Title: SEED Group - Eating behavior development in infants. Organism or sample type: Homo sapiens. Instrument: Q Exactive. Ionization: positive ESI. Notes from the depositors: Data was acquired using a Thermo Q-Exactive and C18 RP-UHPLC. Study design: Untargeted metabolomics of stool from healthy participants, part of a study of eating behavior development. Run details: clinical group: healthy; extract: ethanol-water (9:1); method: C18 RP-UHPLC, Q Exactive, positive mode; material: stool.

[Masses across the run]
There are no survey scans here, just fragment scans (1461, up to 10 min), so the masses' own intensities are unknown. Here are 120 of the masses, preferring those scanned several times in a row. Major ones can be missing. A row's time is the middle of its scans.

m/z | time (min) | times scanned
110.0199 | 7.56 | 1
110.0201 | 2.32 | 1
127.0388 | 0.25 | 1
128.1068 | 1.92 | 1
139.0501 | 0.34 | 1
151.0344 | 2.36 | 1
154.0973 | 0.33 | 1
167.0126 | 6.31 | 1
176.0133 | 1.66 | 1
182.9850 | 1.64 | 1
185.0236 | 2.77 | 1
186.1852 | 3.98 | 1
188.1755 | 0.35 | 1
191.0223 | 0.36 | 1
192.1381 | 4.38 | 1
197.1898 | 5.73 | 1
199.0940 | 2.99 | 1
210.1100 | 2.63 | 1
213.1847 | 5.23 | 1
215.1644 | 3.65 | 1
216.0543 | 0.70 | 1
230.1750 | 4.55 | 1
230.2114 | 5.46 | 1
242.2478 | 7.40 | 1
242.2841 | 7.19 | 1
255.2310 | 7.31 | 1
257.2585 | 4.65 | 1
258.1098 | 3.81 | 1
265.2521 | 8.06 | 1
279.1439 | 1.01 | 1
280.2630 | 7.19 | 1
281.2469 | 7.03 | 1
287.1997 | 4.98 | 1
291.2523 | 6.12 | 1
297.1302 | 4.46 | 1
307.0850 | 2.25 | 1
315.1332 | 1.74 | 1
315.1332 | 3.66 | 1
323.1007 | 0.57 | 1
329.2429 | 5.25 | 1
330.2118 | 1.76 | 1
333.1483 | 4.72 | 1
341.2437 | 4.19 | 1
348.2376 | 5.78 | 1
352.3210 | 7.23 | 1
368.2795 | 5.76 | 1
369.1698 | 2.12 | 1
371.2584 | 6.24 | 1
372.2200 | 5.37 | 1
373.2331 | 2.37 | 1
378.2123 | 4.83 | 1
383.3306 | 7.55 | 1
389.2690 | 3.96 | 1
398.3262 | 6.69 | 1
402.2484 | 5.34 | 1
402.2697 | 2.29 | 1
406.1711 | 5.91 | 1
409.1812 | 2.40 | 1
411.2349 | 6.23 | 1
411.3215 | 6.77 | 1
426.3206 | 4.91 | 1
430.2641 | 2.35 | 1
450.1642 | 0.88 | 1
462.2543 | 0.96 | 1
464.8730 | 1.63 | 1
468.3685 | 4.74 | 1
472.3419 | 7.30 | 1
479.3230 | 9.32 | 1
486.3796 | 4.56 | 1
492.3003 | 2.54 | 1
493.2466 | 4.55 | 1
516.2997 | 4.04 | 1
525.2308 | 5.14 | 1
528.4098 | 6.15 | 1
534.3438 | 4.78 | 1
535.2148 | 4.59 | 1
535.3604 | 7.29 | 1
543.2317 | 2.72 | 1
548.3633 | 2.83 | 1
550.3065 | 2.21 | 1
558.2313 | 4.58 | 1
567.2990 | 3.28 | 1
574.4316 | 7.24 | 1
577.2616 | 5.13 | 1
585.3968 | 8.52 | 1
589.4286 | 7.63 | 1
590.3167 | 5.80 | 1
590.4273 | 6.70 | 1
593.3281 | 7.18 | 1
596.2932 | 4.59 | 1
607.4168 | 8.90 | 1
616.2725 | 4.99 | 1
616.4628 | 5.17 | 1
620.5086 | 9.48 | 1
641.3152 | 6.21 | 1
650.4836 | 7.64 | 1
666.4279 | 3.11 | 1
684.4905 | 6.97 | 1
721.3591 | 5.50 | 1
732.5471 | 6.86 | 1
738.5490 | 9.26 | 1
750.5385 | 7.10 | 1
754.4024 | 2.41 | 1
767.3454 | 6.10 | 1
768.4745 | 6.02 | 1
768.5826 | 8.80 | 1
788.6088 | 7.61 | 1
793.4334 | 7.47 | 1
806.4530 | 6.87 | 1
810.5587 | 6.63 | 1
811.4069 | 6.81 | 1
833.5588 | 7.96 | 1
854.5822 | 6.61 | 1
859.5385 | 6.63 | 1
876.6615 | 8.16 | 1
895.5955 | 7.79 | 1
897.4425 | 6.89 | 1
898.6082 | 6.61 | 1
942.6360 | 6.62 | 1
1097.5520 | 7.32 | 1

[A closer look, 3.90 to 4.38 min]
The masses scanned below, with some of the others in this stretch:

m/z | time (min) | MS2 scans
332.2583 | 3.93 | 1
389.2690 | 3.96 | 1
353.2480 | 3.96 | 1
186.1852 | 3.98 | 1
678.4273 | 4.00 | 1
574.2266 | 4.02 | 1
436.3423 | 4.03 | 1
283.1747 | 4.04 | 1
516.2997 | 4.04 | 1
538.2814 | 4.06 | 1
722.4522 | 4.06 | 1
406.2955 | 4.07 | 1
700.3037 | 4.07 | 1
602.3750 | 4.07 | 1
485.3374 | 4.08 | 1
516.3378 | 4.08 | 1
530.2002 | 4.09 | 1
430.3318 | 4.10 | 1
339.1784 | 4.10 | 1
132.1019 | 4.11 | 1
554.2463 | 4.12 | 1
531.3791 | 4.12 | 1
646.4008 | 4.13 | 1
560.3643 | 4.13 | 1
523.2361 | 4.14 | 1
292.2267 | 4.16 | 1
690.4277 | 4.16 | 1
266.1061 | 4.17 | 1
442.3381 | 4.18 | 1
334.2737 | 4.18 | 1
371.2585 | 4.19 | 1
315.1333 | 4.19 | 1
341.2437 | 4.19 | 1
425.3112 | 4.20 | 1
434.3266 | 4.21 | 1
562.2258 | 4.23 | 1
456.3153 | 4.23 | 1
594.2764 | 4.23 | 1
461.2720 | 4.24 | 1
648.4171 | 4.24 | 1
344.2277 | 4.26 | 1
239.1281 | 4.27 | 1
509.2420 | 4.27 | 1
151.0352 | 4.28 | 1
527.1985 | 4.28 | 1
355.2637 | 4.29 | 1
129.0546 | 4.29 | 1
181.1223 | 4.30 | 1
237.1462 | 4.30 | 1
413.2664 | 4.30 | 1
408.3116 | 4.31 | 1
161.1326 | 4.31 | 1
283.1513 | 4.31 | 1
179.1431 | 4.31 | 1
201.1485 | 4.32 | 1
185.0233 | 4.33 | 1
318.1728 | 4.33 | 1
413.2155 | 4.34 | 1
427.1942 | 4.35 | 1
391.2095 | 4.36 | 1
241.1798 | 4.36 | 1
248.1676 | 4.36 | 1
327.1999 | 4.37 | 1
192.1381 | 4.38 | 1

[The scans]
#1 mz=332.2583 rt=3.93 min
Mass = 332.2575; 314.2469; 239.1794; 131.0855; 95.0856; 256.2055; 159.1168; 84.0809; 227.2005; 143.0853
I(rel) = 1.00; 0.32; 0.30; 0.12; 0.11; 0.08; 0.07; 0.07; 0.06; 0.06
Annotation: Likely formula C21H33NO2 ([M+H]+, ion C21H34NO2+).
Fragment ions: 84.0809: C5H10N+ | 95.0856: C7H11+ | 131.0855: C10H11+ | 143.0853: C11H11+ | 159.1168: C12H15+ | 227.2005: C14H27O2+ | 239.1794: C18H23+ | 256.2055: C18H26N+ (C3H8O2 lost) | 314.2469: C21H32NO+ (H2O lost) | 332.2575: C21H34NO2+ precursor
Candidates for C21H33NO2 [M+H]+, with the chance of each: CC(=O)C1(N)CCC2C3CC=C4CC(O)CCC4(C)C3CCC21C, p=0.07 | 15alpha-hydroxyholamine, CC(=O)C1CC(O)C2C3CC=C4CC(N)CCC4(C)C3CCC12C, p=0.07 | CC(=O)C1C(N)CC2C3CC=C4CC(O)CCC4(C)C3CCC21C, p=0.03 | CC1ONC2CC3C4CC=C5CC(O)CCC5(C)C4CCC3(C)C21, p=0.03 | something else, p=0.80

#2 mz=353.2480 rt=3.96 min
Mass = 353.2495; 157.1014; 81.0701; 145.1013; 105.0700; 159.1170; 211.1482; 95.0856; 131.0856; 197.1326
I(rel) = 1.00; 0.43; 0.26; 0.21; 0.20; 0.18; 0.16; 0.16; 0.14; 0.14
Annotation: The ion is C24H33O2+. Likely class: Steroids and steroid derivatives. Possibly formed in the source.
Fragment ions: 81.0701: C6H9+ | 95.0856: C7H11+ | 105.0700: C8H9+ | 131.0856: C10H11+ | 145.1013: C11H13+ | 157.1014: C12H13+ | 159.1170: C12H15+ | 197.1326: C15H17+ | 211.1482: C16H19+ | 353.2495: C24H33O2+ precursor

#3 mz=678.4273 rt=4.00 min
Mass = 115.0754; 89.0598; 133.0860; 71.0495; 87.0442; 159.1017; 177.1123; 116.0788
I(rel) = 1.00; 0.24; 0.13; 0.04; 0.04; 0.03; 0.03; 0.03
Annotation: Likely formula C30H60O15 ([M+NH4]+, ion C30H64NO15+).
Fragment ions: 71.0495: C4H7O+ | 89.0598: C4H9O2+ | 115.0754: C6H11O2+
Candidates for C30H60O15 [M+NH4]+, with the chance of each: CCCC(=O)OCCOCCOCCOCCOCCOCCOCCOCCOCCOCCOCCOCCOCCO (in silico), p=0.14 | C=COCCOCCOCCOCCOCCOCCOCCOCCOCCOCCOCCOCCOCCOCCO, p=0.11 | CC(C)C(=O)OCCOCCOCCOCCOCCOCCOCCOCCOCCOCCOCCOCCOCCO (in silico), p=0.04 | something else, p=0.71

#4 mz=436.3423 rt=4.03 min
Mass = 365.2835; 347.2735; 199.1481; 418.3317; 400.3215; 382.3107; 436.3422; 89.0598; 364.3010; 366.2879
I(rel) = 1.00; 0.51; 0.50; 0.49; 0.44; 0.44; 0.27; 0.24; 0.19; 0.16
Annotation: Likely formula C26H45NO4 ([M+H]+, ion C26H46NO4+).
Fragment ions: 199.1481: C15H19+ | 347.2735: C26H35+ | 364.3010: C26H38N+ | 365.2835: C26H37O+ | 382.3107: C26H40NO+ (3 H2O lost) | 400.3215: C26H42NO2+ (2 H2O lost) | 418.3317: C26H44NO3+ (H2O lost) | 436.3422: C26H46NO4+ precursor

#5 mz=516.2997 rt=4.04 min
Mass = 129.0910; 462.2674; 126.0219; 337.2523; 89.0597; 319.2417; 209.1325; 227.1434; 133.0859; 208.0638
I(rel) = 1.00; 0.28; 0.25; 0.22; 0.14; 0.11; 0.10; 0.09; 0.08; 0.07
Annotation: Tentatively Taurocholic acid, CC(CCC(=O)NCCS(=O)(=O)O)C1CCC2C3C(O)CC4CC(O)CCC4(C)C3CC(O)C12C (C26H45NO7S, [M+H]+). Likely class: Steroids and steroid derivatives.
Fragment ions: 126.0219: C2H8NO3S+ | 129.0910: C7H13O2+ | 208.0638: C7H14NO4S+ | 209.1325: C16H17+ | 227.1434: C16H19O+ | 319.2417: C24H31+ | 337.2523: C24H33O+ | 462.2674: C26H40NO4S+ (3 H2O lost)
Candidates for C26H45NO7S [M+H]+, with the chance of each: Taurocholic acid, CC(CCC(=O)NCCS(=O)(=O)O)C1CCC2C3C(O)CC4CC(O)CCC4(C)C3CC(O)C12C, p=0.56 | CC(CCC(=O)NCCS(=O)(=O)O)C1CCC2C3(O)CCC4CC(O)CCC4(C)C3CC(O)C12C, p=0.10 | CC1CC(O)CC2CC(O)C3C(CC(O)C4(C)C(C(C)CCC(=O)NCCS(=O)(=O)O)CCC34)C12, p=0.04 | CC(CCC(=O)NCCS(=O)(=O)O)C1CCC2(O)C3C(O)CC4CC(O)CCC4(C)C3CCC12C, p=0.04 | something else, p=0.26

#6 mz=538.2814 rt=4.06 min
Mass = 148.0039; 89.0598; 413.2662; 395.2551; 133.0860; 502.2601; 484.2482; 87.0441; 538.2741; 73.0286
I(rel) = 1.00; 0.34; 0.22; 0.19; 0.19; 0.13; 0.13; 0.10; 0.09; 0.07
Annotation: Appears at about the same time as scan 5, and together they fit one molecule, C26H45NO7S, as [M+H]+ there and [M+Na]+ here. Tentative: Taurocholic acid (C26H45NO7S, [M+Na]+), CC(CCC(=O)NCCS(=O)(=O)O)C1CCC2C3C(O)CC4CC(O)CCC4(C)C3CC(O)C12C, or a close isomer. (Lipids and lipid-like molecules > Steroids and steroid derivatives).
Fragment ions: 413.2662: C24H38NaO4+

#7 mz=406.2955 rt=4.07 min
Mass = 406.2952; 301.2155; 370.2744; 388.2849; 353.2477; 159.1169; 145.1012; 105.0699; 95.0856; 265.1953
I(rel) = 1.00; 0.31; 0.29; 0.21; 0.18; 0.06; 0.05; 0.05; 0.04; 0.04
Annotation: The ion is C24H40NO4+. Likely class: Steroids and steroid derivatives.
Fragment ions: 95.0856: C7H11+ | 105.0699: C8H9+ | 145.1012: C11H13+ | 159.1169: C12H15+ | 301.2155: C20H29O2+ | 353.2477: C24H33O2+ (2 H2O + NH3 lost) | 370.2744: C24H36NO2+ (2 H2O lost) | 388.2849: C24H38NO3+ (H2O lost) | 406.2952: C24H40NO4+ precursor

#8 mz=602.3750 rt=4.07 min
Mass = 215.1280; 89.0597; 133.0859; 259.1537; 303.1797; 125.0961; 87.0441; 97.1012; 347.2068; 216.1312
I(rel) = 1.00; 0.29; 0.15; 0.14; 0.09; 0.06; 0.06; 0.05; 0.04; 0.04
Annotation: Likely formula C27H52O13 ([M+NH4]+, ion C27H56NO13+).
Fragment ions: 87.0441: C4H7O2+ | 89.0597: C4H9O2+ | 97.1012: C7H13+ | 125.0961: C8H13O+ | 215.1280: C11H19O4+ | 259.1537: C13H23O5+ | 303.1797: C15H27O6+
Candidates for C27H52O13 [M+NH4]+, with the chance of each: O=C(O)CCCCCCCC(=O)OCCOCCOCCOCCOCCOCCOCCOCCOCCO (in silico), p=0.15 | O=C(CCCCCCCC(=O)OCCOCCOCCOCCOCCO)OCCOCCOCCOCCO (in silico), p=0.07 | something else, p=0.78

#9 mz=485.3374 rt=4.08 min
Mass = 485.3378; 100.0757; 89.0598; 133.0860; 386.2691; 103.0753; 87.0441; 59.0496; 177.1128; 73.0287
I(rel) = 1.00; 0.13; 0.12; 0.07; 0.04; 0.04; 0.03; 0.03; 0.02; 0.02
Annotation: Tentative composition C29H45N2O4+.
Fragment ions: 59.0496: C3H7O+ | 73.0287: C3H5O2+ | 87.0441: C4H7O2+ | 100.0757: C5H10NO+ | 103.0753: C5H11O2+ | 386.2691: C24H36NO3+ (C5H9NO lost) | 485.3378: C29H45N2O4+ precursor
Candidates for C29H44N2O4 [M+H]+, with the chance of each: CCCCCC(C)C(C)c1cc(O)c2c(c1)OC(C)(C)C1CCNC(C(=O)CN3CCOCC3)=C21, p=0.07 | CCCCCC(C)C(C)c1cc(O)c2c(c1)OC(C)(C)C1=C2C(C(=O)CN2CCOCC2)NCC1, p=0.05 | CCCCCC(C)C(C)c1cc(O)c2c(c1)OC(C)(C)C1CCN(C(=O)CN3CCOCC3)C=C21, p=0.05 | CCCCCC(C)C(C)c1cc(O)c2c(c1)OC(C)(C)C1CCN=C(C(=O)CN3CCOCC3)C21, p=0.04 | something else, p=0.79

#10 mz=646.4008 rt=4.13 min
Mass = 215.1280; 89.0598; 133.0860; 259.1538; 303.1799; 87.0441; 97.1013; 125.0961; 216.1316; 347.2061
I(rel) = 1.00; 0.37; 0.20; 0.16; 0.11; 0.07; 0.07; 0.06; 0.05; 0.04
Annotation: Likely formula C29H56O14 ([M+NH4]+, ion C29H60NO14+).
Fragment ions: 87.0441: C4H7O2+ | 89.0598: C4H9O2+ | 97.1013: C7H13+ | 125.0961: C8H13O+ | 215.1280: C11H19O4+ | 259.1538: C13H23O5+ | 303.1799: C15H27O6+ | 347.2061: C17H31O7+
Candidates for C29H56O14 [M+NH4]+, with the chance of each: O=C(O)CCCCCCCC(=O)OCCOCCOCCOCCOCCOCCOCCOCCOCCOCCO (in silico), p=0.16 | something else, p=0.84

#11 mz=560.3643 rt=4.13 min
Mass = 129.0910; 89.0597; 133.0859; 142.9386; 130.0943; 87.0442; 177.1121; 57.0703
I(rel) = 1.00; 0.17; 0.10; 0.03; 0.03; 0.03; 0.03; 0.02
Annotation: Likely formula C25H50O12 ([M+NH4]+, ion C25H54NO12+).
Fragment ions: 89.0597: C4H9O2+ | 129.0910: C7H13O2+
Candidates for C25H50O12 [M+NH4]+, with the chance of each: CCC(C)C(=O)OCCOCCOCCOCCOCCOCCOCCOCCOCCOCCO, p=0.19 | CCCCC(=O)OCCOCCOCCOCCOCCOCCOCCOCCOCCOCCO (in silico), p=0.07 | CC(C)CC(=O)OCCOCCOCCOCCOCCOCCOCCOCCOCCOCCO (in silico), p=0.05 | something else, p=0.69

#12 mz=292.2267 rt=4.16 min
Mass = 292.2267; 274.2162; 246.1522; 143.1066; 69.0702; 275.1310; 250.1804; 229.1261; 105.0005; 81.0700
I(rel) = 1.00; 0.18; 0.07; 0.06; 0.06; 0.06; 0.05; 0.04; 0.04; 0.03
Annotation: The ion is C18H30NO2+.
Fragment ions: 69.0702: C5H9+ | 81.0700: C6H9+ | 143.1066: C8H15O2+ | 250.1804: C15H24NO2+ (C3H6 lost) | 274.2162: C18H28NO+ (H2O lost) | 292.2267: C18H30NO2+ precursor
Candidates for C18H29NO2 [M+H]+, with the chance of each: CC12CCC3C(CCC4C=[N+]([O-])CCC43C)C1CCC2O, p=0.15 | CC12CCC3C(CCC4CC=[N+]([O-])CC43C)C1CCC2O, p=0.13 | CC12CCC3C(CCC4NC(=O)CCC43C)C1CCC2O, p=0.04 | something else, p=0.68

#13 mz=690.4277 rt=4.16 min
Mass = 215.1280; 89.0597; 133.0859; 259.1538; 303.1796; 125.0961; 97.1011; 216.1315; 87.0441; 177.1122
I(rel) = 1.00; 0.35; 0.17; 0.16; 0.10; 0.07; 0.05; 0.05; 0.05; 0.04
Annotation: Likely formula C31H60O15 ([M+NH4]+, ion C31H64NO15+).
Fragment ions: 87.0441: C4H7O2+ | 89.0597: C4H9O2+ | 97.1011: C7H13+ | 125.0961: C8H13O+ | 177.1122: C8H17O4+ | 215.1280: C11H19O4+ | 259.1538: C13H23O5+ | 303.1796: C15H27O6+
Candidates for C31H60O15 [M+NH4]+, with the chance of each: O=C(O)CCCCCCCC(=O)OCCOCCOCCOCCOCCOCCOCCOCCOCCOCCOCCO (in silico), p=0.20 | something else, p=0.80

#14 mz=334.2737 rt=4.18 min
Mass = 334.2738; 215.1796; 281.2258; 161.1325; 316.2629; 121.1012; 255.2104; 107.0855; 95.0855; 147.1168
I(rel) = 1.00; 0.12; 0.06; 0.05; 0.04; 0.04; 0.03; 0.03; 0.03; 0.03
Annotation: Likely formula C21H35NO2 ([M+H]+, ion C21H36NO2+). Likely class: Steroids and steroid derivatives.
Fragment ions: 95.0855: C7H11+ | 107.0855: C8H11+ | 121.1012: C9H13+ | 147.1168: C11H15+ | 161.1325: C12H17+ | 215.1796: C16H23+ | 255.2104: C19H27+ | 281.2258: C21H29+ (2 H2O + NH3 lost) | 316.2629: C21H34NO+ (H2O lost) | 334.2738: C21H36NO2+ precursor
Candidates for C21H35NO2 [M+H]+, with the chance of each: CC12CCC(O)CC1CCC1C2CCC2(C)C(C(=O)CN)CCC12, p=0.09 | CC(=O)C1CCC2C3CCC4CC(N)C(O)CC4(C)C3CCC12C, p=0.08 | CC(=O)C1C(N)CC2C3CCC4CC(O)CCC4(C)C3CCC21C (in silico), p=0.08 | CC(=O)C1CCC2C3CCC4CC(O)CCC4(C)C3C(N)CC12C, p=0.05 | CC(=O)C1(O)CCC2C3CCC4CC(N)CCC4(C)C3CCC21C, p=0.05 | something else, p=0.65

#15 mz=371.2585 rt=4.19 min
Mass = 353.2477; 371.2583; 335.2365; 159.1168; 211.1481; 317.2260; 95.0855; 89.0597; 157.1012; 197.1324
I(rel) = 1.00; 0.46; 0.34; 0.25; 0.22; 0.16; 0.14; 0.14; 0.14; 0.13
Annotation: The ion is C24H35O3+. Likely class: Steroids and steroid derivatives.
Fragment ions: 95.0855: C7H11+ | 157.1012: C12H13+ | 159.1168: C12H15+ | 197.1324: C15H17+ | 211.1481: C16H19+ | 317.2260: C24H29+ (3 H2O lost) | 335.2365: C24H31O+ (2 H2O lost) | 353.2477: C24H33O2+ (H2O lost) | 371.2583: C24H35O3+ precursor

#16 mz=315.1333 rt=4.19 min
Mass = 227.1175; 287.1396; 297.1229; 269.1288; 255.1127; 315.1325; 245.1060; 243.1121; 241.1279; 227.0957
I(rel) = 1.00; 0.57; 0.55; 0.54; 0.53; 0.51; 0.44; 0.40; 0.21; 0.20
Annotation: Likely formula C17H18N2O4 ([M+H]+, ion C17H19N2O4+).
Fragment ions: 227.1175: C14H15N2O+ (C3H4O3 lost) | 243.1121: C14H15N2O2+ (C3H4O2 lost) | 255.1127: C15H15N2O2+ (C2H4O2 lost) | 269.1288: C16H17N2O2+ (CH2O2 lost) | 287.1396: C16H19N2O3+ (CO lost) | 297.1229: C17H17N2O3+ (H2O lost) | 315.1325: C17H19N2O4+ precursor
Candidates for C17H18N2O4 [M+H]+, with the chance of each: C=CC1=C(C)C(=O)NC1=Cc1[nH]c(C=O)c(CCC(=O)O)c1C, p=0.07 | C=CC1=C(C)C(=Cc2[nH]c(C=O)c(CCC(=O)O)c2C)NC1=O, p=0.06 | something else, p=0.87

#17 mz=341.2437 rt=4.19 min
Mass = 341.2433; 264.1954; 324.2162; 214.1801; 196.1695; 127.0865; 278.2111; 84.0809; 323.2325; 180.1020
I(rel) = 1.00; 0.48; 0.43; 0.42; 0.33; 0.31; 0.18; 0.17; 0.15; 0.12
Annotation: The ion is C18H33N2O4+.
Fragment ions: 84.0809: C5H10N+ | 127.0865: C6H11N2O+ | 180.1020: C10H14NO2+ | 196.1695: C12H22NO+ | 214.1801: C12H24NO2+ | 264.1954: C16H26NO2+ (C2H7NO2 lost) | 278.2111: C17H28NO2+ (CH5NO2 lost) | 323.2325: C18H31N2O3+ (H2O lost) | 324.2162: C18H30NO4+ (NH3 lost) | 341.2433: C18H33N2O4+ precursor

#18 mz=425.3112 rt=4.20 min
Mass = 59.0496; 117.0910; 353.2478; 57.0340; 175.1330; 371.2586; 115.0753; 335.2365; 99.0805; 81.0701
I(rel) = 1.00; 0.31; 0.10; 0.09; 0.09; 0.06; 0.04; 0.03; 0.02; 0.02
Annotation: Putatively PPG (7) (C21H44O8, [M+H]+): CC(O)COC(C)COC(C)COC(C)COC(C)COC(C)COC(C)CO.
Fragment ions: 57.0340: C3H5O+ | 59.0496: C3H7O+ | 99.0805: C6H11O+ | 115.0753: C6H11O2+ | 117.0910: C6H13O2+ | 175.1330: C9H19O3+

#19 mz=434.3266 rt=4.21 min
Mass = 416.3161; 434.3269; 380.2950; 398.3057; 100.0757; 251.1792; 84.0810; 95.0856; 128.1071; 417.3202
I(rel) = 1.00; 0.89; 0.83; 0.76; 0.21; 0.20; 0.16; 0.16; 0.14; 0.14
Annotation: Likely formula C26H43NO4 ([M+H]+, ion C26H44NO4+). Likely class: Steroids and steroid derivatives.
Fragment ions: 84.0810: C5H10N+ | 95.0856: C7H11+ | 100.0757: C5H10NO+ | 128.1071: C7H14NO+ | 380.2950: C26H38NO+ (3 H2O lost) | 398.3057: C26H40NO2+ (2 H2O lost) | 416.3161: C26H42NO3+ (H2O lost) | 434.3269: C26H44NO4+ precursor

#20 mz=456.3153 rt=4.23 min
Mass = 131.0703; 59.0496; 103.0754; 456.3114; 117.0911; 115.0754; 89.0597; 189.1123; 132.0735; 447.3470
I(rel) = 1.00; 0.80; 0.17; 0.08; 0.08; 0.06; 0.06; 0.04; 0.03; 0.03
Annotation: Likely formula C21H42O9 ([M+NH4]+, ion C21H46NO9+).
Fragment ions: 59.0496: C3H7O+ | 89.0597: C4H9O2+ | 103.0754: C5H11O2+ | 115.0754: C6H11O2+ | 117.0911: C6H13O2+ | 131.0703: C6H11O3+ | 456.3114: C21H46NO9+ precursor
Candidates for C21H42O9 [M+NH4]+, with the chance of each: CC(O)COC(C)COC(C)COC(C)COC(C)COC(C)COC(C)C(=O)O (in silico), p=0.15 | CC(O)COC(C)COC(C)COC(C)COC(C)COC(C)COCCC(=O)O, p=0.05 | something else, p=0.80

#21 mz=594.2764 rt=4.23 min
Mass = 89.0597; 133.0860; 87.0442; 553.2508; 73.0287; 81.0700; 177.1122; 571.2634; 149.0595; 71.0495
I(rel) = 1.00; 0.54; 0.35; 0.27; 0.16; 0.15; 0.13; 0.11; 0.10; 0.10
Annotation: Formula candidates: C26H44NO14+, score 0.59; C27H48NO9S2+, score 0.40. If right, neutral C26H40O14, [M+NH4]+. Assuming C26H44NO14+: peaks explained: 553.2508 C24H41O14+, 177.1122 C8H17O4+, 149.0595 C9H9O2+, 89.0597 C4H9O2+, 87.0442 C4H7O2+, 81.0700 C6H9+, 73.0287 C3H5O2+, 71.0495 C4H7O+.

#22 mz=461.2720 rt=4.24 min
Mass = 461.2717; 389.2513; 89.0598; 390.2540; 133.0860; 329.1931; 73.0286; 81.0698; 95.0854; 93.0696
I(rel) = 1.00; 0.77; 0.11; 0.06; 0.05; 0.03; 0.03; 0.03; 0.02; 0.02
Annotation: Appears at about the same time as scan 20, and together they fit one molecule, C21H42O9, as [M+NH4]+ there and [M+Na]+ here. The ion is then C21H42NaO9+.
Fragment ions: 89.0598: C4H9O2+ | 329.1931: C15H30NaO6+ | 389.2513: C18H38NaO7+ (C3H4O2 lost) | 461.2717: C21H42NaO9+ precursor
Candidates for C21H42O9 [M+Na]+, with the chance of each: CCCCCCOCCOCCOCCOCCOCCOCCOCCC(=O)O, p=0.31 | CC(O)COC(C)COC(C)COC(C)COC(C)COC(C)COCCC(=O)O, p=0.14 | something else, p=0.55

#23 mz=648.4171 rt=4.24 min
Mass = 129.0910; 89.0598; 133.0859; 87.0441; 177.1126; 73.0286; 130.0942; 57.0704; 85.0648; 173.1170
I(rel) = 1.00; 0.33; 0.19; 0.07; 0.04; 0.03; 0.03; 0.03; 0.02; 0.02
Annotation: Likely formula C29H58O14 ([M+NH4]+, ion C29H62NO14+).
Fragment ions: 87.0441: C4H7O2+ | 89.0598: C4H9O2+ | 129.0910: C7H13O2+ | 177.1126: C8H17O4+
Candidates for C29H58O14 [M+NH4]+, with the chance of each: CCC(C)C(=O)OCCOCCOCCOCCOCCOCCOCCOCCOCCOCCOCCOCCO, p=0.18 | CC(C)CC(=O)OCCOCCOCCOCCOCCOCCOCCOCCOCCOCCOCCOCCO (in silico), p=0.06 | CCCCC(=O)OCCOCCOCCOCCOCCOCCOCCOCCOCCOCCOCCOCCO (in silico), p=0.05 | something else, p=0.71

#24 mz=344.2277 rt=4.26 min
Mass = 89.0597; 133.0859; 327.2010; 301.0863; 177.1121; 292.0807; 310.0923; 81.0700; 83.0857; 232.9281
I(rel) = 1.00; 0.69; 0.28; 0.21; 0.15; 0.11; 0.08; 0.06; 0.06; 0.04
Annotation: [M+NH4]+ of C14H30O8: heptaethylene glycol, OCCOCCOCCOCCOCCOCCOCCO. Likely class: Organooxygen compounds.
Fragment ions: 81.0700: C6H9+ | 83.0857: C6H11+ | 89.0597: C4H9O2+ | 177.1121: C8H17O4+ | 327.2010: C14H31O8+ (NH3 lost)
Candidates for C14H30O8 [M+NH4]+, with the chance of each: heptaethylene glycol, OCCOCCOCCOCCOCCOCCOCCO, p=0.93 | something else, p=0.07

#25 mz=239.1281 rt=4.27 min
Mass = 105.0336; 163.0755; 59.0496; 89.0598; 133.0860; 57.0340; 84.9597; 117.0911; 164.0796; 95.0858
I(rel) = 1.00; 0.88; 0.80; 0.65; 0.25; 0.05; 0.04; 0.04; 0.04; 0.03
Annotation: Likely formula C13H18O4 ([M+H]+, ion C13H19O4+).
Fragment ions: 57.0340: C3H5O+ | 59.0496: C3H7O+ | 89.0598: C4H9O2+ | 105.0336: C7H5O+ | 163.0755: C10H11O2+ (C3H8O2 lost)

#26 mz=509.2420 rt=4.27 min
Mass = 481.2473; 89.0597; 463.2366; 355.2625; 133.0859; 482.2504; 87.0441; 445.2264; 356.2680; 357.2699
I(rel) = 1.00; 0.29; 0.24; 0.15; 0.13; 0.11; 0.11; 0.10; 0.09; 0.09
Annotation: Formula candidates: C24H37N4O6S+, score 0.16. Mass differences fit CO to 481.2473, CH2O2 to 463.2366. Fragments with one fitting formula: 89.0597 C4H9O2+, 87.0441 C4H7O2+. Commonly read as 89.0597 (polyethylene glycol unit), though other structures fit.

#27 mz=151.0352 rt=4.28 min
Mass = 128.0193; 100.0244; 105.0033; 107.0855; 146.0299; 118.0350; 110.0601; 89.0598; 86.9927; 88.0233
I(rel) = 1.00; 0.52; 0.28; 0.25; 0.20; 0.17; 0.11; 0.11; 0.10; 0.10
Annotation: Likely magnesium adduct ion: MgC5H7N2O2+.

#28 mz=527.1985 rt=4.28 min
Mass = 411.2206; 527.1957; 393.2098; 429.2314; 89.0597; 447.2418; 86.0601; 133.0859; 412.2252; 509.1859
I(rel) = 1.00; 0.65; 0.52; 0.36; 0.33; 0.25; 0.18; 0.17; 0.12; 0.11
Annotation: Formula candidates: C23H35N4O6S2+, score 0.08. Mass differences fit SO3 to 447.2418. Fragments with one fitting formula: 89.0597 C4H9O2+, 86.0601 C4H8NO+. Commonly read as 89.0597 (polyethylene glycol unit), though other structures fit.

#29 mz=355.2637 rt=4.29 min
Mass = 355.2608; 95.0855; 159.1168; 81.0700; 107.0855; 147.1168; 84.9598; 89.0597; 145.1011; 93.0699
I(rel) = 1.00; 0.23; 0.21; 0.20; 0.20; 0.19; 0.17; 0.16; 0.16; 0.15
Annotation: Fragments with one fitting formula: 159.1168 C12H15+, 147.1168 C11H15+, 145.1011 C11H13+, 107.0855 C8H11+, 95.0855 C7H11+, 93.0699 C7H9+, 89.0597 C4H9O2+, 81.0700 C6H9+. Commonly read as 89.0597 (polyethylene glycol unit), though other structures fit.

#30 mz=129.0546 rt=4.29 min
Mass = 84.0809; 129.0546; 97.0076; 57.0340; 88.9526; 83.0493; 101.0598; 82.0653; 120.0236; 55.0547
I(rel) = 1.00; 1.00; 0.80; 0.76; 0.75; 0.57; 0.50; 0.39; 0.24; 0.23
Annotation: Mass differences fit CO to 101.0598, CH2O2 to 83.0493, C2H2O3 to 55.0547. Fragments with one fitting formula: 101.0598 C5H9O2+, 83.0493 C5H7O+, 57.0340 C3H5O+, 55.0547 C4H7+.

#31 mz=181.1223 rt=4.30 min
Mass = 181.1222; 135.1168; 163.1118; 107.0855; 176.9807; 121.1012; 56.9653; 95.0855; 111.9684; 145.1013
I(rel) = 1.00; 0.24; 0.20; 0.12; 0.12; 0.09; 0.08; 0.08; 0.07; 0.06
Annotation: Tentatively Dihydroactinidiolide, CC1(C)CCCC2(C)OC(=O)C=C12 or a related isomer (C11H16O2, [M+H]+).
Fragment ions: 95.0855: C7H11+ (C4H6O2 lost) | 107.0855: C8H11+ (C3H6O2 lost) | 121.1012: C9H13+ (C2H4O2 lost) | 135.1168: C10H15+ (CH2O2 lost) | 145.1013: C11H13+ (2 H2O lost) | 163.1118: C11H15O+ (H2O lost) | 181.1222: C11H17O2+ precursor
Candidates for C11H16O2 [M+H]+, with the chance of each: Dihydroactinidiolide, CC1(C)CCCC2(C)OC(=O)C=C12, p=0.49 | something else, p=0.51

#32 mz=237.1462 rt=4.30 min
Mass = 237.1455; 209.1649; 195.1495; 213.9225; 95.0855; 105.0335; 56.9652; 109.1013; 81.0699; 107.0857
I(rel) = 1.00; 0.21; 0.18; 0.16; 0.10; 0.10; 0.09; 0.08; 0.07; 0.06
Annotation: The ion is C12H22NaO3+. Another ion of the same compound would help confirm this.

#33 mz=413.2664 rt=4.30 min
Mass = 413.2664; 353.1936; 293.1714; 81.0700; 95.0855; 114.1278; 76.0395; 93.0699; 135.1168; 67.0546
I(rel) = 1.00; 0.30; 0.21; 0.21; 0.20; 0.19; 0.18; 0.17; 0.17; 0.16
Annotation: Tentative composition C24H38NaO4+.
Fragment ions: 67.0546: C5H7+ | 81.0700: C6H9+ | 93.0699: C7H9+ | 95.0855: C7H11+ | 135.1168: C10H15+ | 293.1714: C15H26NaO4+ | 413.2664: C24H38NaO4+ precursor
Candidates for C24H38O4 [M+Na]+, with the chance of each: 3a,7k-chenodeoxy-cholic-acid, CC(CCC(=O)O)C1CCC2C3C(=O)CC4CC(O)CCC4(C)C3CCC12C, p=0.26 | something else, p=0.74

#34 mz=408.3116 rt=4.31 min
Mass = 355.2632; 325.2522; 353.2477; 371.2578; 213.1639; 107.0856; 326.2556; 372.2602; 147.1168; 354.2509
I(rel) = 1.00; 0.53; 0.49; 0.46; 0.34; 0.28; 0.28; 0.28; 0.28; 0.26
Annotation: Likely formula C24H38O4 ([M+NH4]+, ion C24H42NO4+). Likely class: Steroids and steroid derivatives.
Fragment ions: 107.0856: C8H11+ | 147.1168: C11H15+ | 213.1639: C16H21+ | 325.2522: C23H33O+ | 355.2632: C24H35O2+ (2 H2O + NH3 lost)

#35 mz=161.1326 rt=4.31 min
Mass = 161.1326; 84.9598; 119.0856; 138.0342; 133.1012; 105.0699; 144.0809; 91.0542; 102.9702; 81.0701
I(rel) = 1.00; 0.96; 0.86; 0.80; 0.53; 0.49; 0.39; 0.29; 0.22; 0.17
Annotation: Tentative composition C12H17+.

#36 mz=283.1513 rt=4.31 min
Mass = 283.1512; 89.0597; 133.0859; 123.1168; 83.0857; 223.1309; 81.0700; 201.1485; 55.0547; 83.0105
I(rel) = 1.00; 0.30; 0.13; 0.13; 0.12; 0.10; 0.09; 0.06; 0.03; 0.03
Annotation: Tentative composition C13H24NaO5+.
Fragment ions: 55.0547: C4H7+ | 81.0700: C6H9+ | 83.0105: C2H4NaO2+ | 83.0857: C6H11+ | 89.0597: C4H9O2+ | 123.1168: C9H15+ | 201.1485: C11H21O3+ (C2H3NaO2 lost) | 223.1309: C11H20NaO3+ (C2H4O2 lost) | 283.1512: C13H24NaO5+ precursor

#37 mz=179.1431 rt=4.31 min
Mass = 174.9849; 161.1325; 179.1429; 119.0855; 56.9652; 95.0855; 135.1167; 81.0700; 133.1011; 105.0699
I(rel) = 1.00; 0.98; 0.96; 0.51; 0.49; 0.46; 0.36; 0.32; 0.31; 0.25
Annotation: The ion is C12H19O+.
Fragment ions: 81.0700: C6H9+ (C6H10O lost) | 95.0855: C7H11+ (C5H8O lost) | 105.0699: C8H9+ (C4H10O lost) | 119.0855: C9H11+ (C3H8O lost) | 135.1167: C10H15+ (C2H4O lost) | 161.1325: C12H17+ (H2O lost) | 179.1429: C12H19O+ precursor

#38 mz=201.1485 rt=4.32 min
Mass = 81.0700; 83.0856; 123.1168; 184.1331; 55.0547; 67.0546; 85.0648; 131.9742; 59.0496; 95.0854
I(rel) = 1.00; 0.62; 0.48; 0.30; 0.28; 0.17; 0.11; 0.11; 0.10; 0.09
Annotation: Likely formula C11H20O3 ([M+H]+, ion C11H21O3+).
Fragment ions: 55.0547: C4H7+ | 59.0496: C3H7O+ | 67.0546: C5H7+ | 81.0700: C6H9+ | 83.0856: C6H11+ | 85.0648: C5H9O+ | 95.0854: C7H11+ | 123.1168: C9H15+ (C2H6O3 lost)

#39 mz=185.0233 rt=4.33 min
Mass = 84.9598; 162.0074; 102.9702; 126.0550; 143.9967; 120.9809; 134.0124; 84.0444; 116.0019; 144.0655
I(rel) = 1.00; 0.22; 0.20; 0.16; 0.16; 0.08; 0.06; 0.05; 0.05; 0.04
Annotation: Likely calcium adduct ion: CaC5H9N2O3+.

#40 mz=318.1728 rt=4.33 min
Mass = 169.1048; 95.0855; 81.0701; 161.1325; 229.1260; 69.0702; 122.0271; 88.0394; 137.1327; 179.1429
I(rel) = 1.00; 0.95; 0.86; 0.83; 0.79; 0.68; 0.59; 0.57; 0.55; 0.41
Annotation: The ion is C15H28NO4S+. Likely class: Carboxylic acids and derivatives.
Fragment ions: 69.0702: C5H9+ | 81.0701: C6H9+ | 88.0394: C3H6NO2+ | 95.0855: C7H11+ | 122.0271: C3H8NO2S+ | 137.1327: C10H17+ | 161.1325: C12H17+ | 169.1048: C10H17S+ | 179.1429: C12H19O+ | 229.1260: C12H21O2S+ (C3H7NO2 lost)

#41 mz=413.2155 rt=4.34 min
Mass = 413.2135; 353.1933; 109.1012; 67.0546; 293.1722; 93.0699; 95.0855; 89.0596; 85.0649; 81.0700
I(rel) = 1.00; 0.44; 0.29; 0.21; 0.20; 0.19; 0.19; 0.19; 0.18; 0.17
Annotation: Mass differences fit C2H4O2 to 353.1933. Fragments with one fitting formula: 109.1012 C8H13+, 95.0855 C7H11+, 93.0699 C7H9+, 89.0596 C4H9O2+, 85.0649 C5H9O+, 81.0700 C6H9+, 67.0546 C5H7+. Commonly read as 89.0596 (polyethylene glycol unit), though other structures fit.

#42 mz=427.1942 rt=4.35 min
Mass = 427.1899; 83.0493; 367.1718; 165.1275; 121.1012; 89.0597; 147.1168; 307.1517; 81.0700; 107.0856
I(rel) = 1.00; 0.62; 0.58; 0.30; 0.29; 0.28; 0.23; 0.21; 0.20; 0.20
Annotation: Formula candidates: C19H32NaO9+, score 0.17. Fragments with one fitting formula: 165.1275 C11H17O+, 147.1168 C11H15+, 121.1012 C9H13+, 107.0856 C8H11+, 89.0597 C4H9O2+, 83.0493 C5H7O+, 81.0700 C6H9+. Commonly read as 89.0597 (polyethylene glycol unit), though other structures fit.

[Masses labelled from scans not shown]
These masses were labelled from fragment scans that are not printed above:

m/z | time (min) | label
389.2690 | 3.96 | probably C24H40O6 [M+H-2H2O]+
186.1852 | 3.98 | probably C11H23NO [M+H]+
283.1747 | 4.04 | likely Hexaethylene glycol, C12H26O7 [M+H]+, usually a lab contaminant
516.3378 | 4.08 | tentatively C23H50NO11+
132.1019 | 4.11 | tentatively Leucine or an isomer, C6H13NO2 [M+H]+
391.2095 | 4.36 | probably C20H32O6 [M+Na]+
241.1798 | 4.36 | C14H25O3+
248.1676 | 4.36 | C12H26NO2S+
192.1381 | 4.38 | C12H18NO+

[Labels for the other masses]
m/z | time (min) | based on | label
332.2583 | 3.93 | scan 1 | probably C21H33NO2 [M+H]+
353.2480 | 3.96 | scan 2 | C24H33O2+
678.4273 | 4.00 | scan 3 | probably C30H60O15 [M+NH4]+
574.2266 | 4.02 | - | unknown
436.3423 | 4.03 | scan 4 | probably C26H45NO4 [M+H]+
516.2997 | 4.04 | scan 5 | tentatively Taurocholic acid, C26H45NO7S [M+H]+
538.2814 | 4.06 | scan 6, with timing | probably [M+Na]+ of the molecule that gives 516.2997 (tentatively Taurocholic acid)
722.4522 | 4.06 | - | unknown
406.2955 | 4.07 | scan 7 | C24H40NO4+
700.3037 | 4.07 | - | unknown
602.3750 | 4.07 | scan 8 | probably C27H52O13 [M+NH4]+
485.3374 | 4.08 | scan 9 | tentatively C29H45N2O4+
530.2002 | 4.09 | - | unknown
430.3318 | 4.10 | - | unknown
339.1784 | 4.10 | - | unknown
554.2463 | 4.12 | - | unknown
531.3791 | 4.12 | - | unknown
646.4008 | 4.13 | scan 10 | probably C29H56O14 [M+NH4]+
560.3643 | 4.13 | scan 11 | probably C25H50O12 [M+NH4]+
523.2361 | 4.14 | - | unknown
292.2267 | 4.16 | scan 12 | C18H30NO2+
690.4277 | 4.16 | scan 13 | probably C31H60O15 [M+NH4]+
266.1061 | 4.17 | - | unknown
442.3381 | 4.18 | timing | probably [M+NH4]+ of the molecule that gives 425.3112 (putatively PPG (7)), usually a lab contaminant
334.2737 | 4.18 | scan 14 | probably C21H35NO2 [M+H]+
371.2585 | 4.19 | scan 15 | C24H35O3+
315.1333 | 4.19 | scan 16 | probably C17H18N2O4 [M+H]+
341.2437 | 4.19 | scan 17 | C18H33N2O4+
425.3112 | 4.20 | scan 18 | putatively PPG (7), C21H44O8 [M+H]+, usually a lab contaminant
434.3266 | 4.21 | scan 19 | probably C26H43NO4 [M+H]+
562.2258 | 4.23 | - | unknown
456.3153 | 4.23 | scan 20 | probably C21H42O9 [M+NH4]+
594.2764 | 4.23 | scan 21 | unknown
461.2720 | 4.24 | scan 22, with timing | probably [M+Na]+ of the molecule that gives 456.3153 (C21H42O9)
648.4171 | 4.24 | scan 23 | probably C29H58O14 [M+NH4]+
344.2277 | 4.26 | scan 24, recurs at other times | heptaethylene glycol, C14H30O8 [M+NH4]+, usually a lab contaminant (perhaps background, or a peak's tail)
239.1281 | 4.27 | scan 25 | probably C13H18O4 [M+H]+
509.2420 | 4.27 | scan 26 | unknown
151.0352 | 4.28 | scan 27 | probably a magnesium adduct ion
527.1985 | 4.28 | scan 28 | unknown
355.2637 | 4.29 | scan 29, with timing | probably [M+H-2H2O]+ of the molecule that gives 408.3116 (C24H38O4)
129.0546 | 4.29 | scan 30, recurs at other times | unknown (perhaps background, or a peak's tail)
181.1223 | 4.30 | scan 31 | tentatively Dihydroactinidiolide or an isomer, C11H16O2 [M+H]+
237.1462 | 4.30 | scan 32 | probably C12H22NaO3+
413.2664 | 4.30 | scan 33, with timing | probably [M+Na]+ of the molecule that gives 408.3116 (C24H38O4)
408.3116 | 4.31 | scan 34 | probably C24H38O4 [M+NH4]+
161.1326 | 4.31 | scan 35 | tentatively C12H17+
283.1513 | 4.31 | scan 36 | tentatively C13H24NaO5+
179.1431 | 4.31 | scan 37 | C12H19O+
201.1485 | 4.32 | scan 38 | probably C11H20O3 [M+H]+
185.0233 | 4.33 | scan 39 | probably a calcium adduct ion
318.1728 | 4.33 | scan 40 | C15H28NO4S+
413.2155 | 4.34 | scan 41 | unknown
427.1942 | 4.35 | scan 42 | unknown
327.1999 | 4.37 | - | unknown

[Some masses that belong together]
- At 4.04 min, 2 masses probably come from one molecule, tentatively Taurocholic acid (C26H45NO7S): 516.2997 [M+H]+ and 538.2814 [M+Na]+.
- At 4.20 min, 2 masses probably come from one molecule, putatively PPG (7) (C21H44O8), usually a lab contaminant: 425.3112 [M+H]+ and 442.3381 [M+NH4]+.
- At 4.23 min, 2 masses probably come from one molecule, C21H42O9: 456.3153 [M+NH4]+ and 461.2720 [M+Na]+.
- At 4.31 min, 3 masses probably come from one molecule, C24H38O4: 408.3116 [M+NH4]+, 413.2664 [M+Na]+ and 355.2637 [M+H-2H2O]+.